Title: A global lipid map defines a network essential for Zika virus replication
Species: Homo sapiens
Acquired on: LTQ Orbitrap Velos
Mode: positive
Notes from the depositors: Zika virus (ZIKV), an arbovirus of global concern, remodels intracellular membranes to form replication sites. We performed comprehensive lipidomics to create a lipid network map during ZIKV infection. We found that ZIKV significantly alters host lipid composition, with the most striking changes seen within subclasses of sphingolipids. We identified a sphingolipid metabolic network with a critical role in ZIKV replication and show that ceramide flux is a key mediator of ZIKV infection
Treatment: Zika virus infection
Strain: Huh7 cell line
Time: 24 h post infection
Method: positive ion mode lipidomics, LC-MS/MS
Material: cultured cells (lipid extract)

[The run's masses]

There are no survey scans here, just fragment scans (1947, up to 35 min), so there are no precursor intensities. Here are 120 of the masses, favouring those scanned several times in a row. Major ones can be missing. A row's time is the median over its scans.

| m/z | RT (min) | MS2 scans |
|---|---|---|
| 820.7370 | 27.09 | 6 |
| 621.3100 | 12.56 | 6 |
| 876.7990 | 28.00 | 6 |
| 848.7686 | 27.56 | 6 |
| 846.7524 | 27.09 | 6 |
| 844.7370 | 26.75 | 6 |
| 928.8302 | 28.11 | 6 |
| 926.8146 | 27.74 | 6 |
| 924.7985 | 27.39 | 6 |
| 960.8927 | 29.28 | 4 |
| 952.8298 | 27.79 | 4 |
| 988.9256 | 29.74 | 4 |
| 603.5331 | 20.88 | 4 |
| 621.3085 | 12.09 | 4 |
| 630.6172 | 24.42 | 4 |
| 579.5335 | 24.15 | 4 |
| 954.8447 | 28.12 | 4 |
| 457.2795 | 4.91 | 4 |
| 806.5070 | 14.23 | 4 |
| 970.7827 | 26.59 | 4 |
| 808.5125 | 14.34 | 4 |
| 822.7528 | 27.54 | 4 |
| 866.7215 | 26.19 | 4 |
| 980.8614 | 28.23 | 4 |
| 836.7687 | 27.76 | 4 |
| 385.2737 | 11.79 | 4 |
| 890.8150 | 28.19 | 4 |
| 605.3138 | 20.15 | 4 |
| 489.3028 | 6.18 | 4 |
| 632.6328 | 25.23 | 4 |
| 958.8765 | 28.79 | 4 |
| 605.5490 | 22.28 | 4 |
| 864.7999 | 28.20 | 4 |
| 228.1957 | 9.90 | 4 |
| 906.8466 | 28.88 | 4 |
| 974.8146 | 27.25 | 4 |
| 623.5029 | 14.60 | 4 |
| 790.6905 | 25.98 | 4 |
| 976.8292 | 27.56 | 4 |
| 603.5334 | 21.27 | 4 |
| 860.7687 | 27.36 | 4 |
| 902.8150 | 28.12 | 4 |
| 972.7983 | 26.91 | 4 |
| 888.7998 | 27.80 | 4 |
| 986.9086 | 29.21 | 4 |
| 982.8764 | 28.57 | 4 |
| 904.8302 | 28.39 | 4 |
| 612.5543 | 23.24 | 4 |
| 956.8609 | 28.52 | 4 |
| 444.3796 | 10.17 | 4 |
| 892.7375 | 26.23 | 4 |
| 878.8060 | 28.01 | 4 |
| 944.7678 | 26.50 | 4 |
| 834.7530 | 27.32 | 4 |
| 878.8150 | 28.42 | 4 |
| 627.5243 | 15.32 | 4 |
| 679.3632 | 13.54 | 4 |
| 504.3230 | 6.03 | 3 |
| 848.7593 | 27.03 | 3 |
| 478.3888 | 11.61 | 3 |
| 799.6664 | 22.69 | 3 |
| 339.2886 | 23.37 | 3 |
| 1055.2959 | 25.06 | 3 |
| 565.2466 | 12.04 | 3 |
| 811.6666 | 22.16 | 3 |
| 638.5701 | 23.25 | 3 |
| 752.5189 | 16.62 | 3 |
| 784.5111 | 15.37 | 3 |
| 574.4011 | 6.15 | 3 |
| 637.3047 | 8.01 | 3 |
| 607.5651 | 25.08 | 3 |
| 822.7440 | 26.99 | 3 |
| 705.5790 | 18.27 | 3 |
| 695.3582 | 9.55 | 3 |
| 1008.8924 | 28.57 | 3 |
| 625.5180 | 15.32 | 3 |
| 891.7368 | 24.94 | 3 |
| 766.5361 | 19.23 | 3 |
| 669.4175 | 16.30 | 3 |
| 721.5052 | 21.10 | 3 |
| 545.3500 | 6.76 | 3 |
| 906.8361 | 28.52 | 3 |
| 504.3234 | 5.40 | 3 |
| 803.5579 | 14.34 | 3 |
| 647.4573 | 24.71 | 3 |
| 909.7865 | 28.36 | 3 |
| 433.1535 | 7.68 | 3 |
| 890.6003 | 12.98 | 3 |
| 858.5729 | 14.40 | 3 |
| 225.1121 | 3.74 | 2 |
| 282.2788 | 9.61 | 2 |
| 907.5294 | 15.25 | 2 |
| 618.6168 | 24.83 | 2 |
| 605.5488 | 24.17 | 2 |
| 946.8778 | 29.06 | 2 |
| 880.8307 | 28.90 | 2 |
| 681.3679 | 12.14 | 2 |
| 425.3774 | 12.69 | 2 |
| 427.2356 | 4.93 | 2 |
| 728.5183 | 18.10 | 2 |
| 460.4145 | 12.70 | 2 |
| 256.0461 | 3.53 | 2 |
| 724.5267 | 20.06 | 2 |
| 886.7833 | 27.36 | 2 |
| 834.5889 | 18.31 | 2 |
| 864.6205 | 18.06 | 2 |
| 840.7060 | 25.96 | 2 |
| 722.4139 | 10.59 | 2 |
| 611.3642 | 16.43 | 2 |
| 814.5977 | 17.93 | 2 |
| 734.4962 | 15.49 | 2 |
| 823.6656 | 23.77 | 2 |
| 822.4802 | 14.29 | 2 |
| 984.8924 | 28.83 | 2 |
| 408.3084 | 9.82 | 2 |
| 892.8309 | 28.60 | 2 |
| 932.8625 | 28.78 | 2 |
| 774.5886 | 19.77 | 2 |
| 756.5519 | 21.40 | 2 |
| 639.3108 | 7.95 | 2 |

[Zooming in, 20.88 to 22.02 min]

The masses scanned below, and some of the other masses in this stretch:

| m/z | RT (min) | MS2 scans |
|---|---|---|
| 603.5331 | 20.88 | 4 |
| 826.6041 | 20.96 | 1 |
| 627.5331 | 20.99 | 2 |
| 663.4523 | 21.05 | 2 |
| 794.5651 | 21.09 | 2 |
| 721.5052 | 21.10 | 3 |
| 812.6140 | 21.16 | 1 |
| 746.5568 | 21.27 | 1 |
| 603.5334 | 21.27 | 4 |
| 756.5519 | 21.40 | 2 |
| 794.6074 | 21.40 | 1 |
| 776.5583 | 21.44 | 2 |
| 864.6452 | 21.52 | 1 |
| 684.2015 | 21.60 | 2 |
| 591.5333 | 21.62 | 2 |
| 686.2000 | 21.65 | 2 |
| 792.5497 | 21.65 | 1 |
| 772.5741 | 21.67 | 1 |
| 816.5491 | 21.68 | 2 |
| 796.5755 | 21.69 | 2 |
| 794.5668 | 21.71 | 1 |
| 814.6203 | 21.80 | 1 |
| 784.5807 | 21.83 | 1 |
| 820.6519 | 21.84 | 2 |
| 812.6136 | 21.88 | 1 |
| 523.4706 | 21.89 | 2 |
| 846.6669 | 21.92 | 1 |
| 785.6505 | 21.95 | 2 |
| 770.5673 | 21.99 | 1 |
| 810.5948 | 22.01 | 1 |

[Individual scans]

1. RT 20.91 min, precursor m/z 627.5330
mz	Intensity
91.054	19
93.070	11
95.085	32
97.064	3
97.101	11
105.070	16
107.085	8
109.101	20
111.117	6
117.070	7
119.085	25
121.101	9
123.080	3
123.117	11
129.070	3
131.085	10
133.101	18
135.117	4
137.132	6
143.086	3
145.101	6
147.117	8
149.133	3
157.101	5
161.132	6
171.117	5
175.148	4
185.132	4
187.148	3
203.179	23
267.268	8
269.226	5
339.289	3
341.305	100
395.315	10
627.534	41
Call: The ion is C41H71O4+. Class: Glycerolipids.
Fragment ions:
- 627.534 C41H71O4+ precursor
- 395.315 C24H43O4+
- 341.305 C21H41O3+
- 269.226 C20H29+
- 267.268 C18H35O+
- 203.179 C15H23+
- 175.148 C13H19+
- 171.117 C13H15+
- 161.132 C12H17+
- 157.101 C12H13+
- 147.117 C11H15+
- 145.101 C11H13+
- 137.132 C10H17+
- 135.117 C10H15+
- 133.101 C10H13+
- 131.085 C10H11+
- 123.117 C9H15+
- 121.101 C9H13+
- 119.085 C9H11+
- 117.070 C9H9+
- 111.117 C8H15+
- 109.101 C8H13+
- 107.085 C8H11+
- 105.070 C8H9+
- 97.101 C7H13+
- 95.085 C7H11+
- 93.070 C7H9+
- 91.054 C7H7+

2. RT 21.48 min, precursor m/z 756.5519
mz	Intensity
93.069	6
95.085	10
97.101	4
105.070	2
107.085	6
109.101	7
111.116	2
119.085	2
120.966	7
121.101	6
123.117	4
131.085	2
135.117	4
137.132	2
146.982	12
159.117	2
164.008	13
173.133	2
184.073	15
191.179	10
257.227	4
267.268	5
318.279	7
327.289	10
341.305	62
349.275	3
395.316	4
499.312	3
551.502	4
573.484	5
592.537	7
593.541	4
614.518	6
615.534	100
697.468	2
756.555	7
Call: The ion is C42H79NO8P+. Class: Glycerophospholipids.
Fragment ions:
- 756.555 C42H79NO8P+ precursor
- 615.534 C40H71O4+
- 551.502 C35H67O4+
- 341.305 C21H41O3+
- 327.289 C20H39O3+
- 318.279 C21H36NO+
- 267.268 C18H35O+
- 191.179 C14H23+
- 184.073 C5H15NO4P+
- 135.117 C10H15+
- 123.117 C9H15+
- 121.101 C9H13+
- 109.101 C8H13+
- 107.085 C8H11+
- 97.101 C7H13+
- 95.085 C7H11+
- 93.069 C7H9+

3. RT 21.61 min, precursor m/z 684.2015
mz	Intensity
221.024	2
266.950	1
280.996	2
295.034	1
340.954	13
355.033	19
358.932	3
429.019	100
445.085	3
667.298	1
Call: Reads as siloxane background ion. A better scan would help confirm this.

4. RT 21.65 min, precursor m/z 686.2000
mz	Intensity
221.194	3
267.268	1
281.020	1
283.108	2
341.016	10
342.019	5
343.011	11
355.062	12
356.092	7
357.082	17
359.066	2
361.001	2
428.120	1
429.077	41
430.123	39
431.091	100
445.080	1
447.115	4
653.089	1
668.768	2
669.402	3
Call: Reads as siloxane background ion. A better scan would help confirm this.

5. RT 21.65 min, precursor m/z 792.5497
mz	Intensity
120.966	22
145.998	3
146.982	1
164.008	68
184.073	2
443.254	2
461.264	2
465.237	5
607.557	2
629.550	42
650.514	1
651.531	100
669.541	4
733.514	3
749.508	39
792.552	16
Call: Ion C43H80NNaO8P+, likely [M+Na]+ of C43H80NO8P; structure open. Class: Glycerophospholipids.
Fragment ions:
- 792.552 C43H80NNaO8P+ precursor
- 749.508 C41H75NaO8P+ loss of C2H5N
- 651.531 C41H72NaO4+
- 465.237 C23H39NaO6P+
- 164.008 C2H8NNaO4P+

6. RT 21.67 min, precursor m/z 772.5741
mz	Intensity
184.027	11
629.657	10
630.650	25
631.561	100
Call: Best ion formula, uncertain: C43H81NO8P+. The selected precursor is its M+2 isotope peak.

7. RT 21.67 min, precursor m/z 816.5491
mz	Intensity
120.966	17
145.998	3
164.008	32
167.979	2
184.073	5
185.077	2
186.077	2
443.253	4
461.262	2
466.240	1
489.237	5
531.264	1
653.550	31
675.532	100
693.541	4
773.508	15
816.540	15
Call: [M+Na]+ of PE 40:5, C45H80NO8P.
Fragment ions:
- 773.508 C43H75NaO8P+ loss of C2H5N
- 675.532 C43H72NaO4+
- 489.237 C25H39NaO6P+
- 443.253 C21H41NaO6P+
- 164.008 C2H8NNaO4P+

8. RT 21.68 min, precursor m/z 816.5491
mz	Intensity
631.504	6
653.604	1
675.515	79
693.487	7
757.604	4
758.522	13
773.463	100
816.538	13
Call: The ion is C45H80NNaO8P+. A better scan would help confirm this.

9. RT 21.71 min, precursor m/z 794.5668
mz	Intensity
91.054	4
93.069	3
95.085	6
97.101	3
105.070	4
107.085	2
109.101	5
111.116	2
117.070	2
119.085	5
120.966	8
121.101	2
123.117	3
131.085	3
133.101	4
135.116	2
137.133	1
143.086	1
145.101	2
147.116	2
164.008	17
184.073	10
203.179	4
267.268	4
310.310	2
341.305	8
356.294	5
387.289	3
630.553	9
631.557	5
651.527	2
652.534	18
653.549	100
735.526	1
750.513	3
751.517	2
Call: Elutes with scan 7, and the two masses fit one molecule, C45H80NO8P, as [M+Na]+ there and [M+H]+ here. That would make the ion C45H81NO8P+.
Fragment ions:
- 653.549 C43H73O4+
- 356.294 C24H38NO+
- 341.305 C21H41O3+
- 203.179 C15H23+
- 184.073 C5H15NO4P+
- 119.085 C9H11+
- 109.101 C8H13+
- 105.070 C8H9+
- 95.085 C7H11+

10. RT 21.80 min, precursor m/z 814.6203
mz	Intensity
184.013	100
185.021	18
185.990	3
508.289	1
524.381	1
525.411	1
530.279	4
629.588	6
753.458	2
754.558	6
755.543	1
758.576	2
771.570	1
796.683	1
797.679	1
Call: Best ion formula, uncertain: C46H87NO8P+. The selected precursor is its M+2 isotope peak.

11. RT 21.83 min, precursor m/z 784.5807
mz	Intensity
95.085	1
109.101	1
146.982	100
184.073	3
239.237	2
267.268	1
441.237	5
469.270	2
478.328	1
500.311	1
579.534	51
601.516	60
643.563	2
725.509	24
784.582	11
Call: Best ion formula, uncertain: C42H84NNaO8P+.
Fragment ions:
- 784.582 C42H84NNaO8P+ precursor
- 725.509 C39H75NaO8P+ loss of C3H9N
- 601.516 C37H70NaO4+
- 441.237 C21H39NaO6P+
- 146.982 C2H5NaO4P+

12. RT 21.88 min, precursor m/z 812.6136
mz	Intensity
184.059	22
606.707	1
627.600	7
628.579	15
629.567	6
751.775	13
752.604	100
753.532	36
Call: Best ion formula, uncertain: C46H87NO8P+. A better scan would help confirm this.

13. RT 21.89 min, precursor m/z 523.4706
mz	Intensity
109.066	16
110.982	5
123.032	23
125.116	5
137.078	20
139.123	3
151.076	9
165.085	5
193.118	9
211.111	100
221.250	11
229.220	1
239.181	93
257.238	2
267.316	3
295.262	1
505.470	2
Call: The ion is C33H63O4+. A better scan would help confirm this.

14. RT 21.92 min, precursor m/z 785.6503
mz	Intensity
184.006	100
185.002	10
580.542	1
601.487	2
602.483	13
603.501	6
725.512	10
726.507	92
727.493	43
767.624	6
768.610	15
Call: Ion C45H90N2O6P+, likely [M+H]+ of C45H89N2O6P; structure open.

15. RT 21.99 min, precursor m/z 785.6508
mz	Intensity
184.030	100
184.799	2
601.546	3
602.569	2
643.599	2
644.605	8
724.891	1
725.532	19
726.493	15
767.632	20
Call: The ion is C45H90N2O6P+.

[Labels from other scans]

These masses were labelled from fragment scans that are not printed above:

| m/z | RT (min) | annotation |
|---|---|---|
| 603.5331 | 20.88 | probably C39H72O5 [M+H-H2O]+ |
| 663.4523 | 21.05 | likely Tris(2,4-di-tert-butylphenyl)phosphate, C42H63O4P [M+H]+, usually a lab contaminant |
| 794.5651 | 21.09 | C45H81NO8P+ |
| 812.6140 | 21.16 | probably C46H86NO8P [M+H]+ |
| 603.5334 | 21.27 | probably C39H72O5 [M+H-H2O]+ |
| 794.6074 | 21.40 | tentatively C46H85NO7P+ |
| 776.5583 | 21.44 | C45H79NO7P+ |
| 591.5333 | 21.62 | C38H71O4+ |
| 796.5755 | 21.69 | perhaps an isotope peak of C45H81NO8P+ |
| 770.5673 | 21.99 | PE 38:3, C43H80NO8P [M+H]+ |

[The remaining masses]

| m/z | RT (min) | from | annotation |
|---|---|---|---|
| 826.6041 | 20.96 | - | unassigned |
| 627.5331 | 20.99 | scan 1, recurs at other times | C41H71O4+ (perhaps background, or a peak's tail) |
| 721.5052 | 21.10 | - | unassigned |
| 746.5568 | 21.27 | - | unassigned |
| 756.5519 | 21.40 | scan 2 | C42H79NO8P+ |
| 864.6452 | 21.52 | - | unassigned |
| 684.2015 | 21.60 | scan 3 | probably a siloxane background ion |
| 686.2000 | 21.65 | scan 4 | probably a siloxane background ion |
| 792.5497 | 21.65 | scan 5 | probably C43H80NO8P [M+Na]+ |
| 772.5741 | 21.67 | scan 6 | perhaps an isotope peak of C43H81NO8P+ |
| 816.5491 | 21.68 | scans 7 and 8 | PE 40:5, C45H80NO8P [M+Na]+ |
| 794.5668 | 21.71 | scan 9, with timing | probably [M+H]+ of the molecule that gives 816.5491 (PE 40:5) |
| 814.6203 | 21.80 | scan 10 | perhaps an isotope peak of C46H87NO8P+ |
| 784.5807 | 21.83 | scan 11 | tentatively C42H84NNaO8P+ |
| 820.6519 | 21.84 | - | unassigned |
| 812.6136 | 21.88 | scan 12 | tentatively C46H87NO8P+ |
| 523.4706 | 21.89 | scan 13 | probably C33H63O4+ |
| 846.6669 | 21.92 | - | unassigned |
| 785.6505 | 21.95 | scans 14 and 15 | probably C45H89N2O6P [M+H]+ |
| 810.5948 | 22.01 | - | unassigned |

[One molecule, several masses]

- At 21.68 min, 2 masses probably come from one molecule, PE 40:5 (C45H80NO8P): 816.5491 [M+Na]+ and 794.5668 [M+H]+.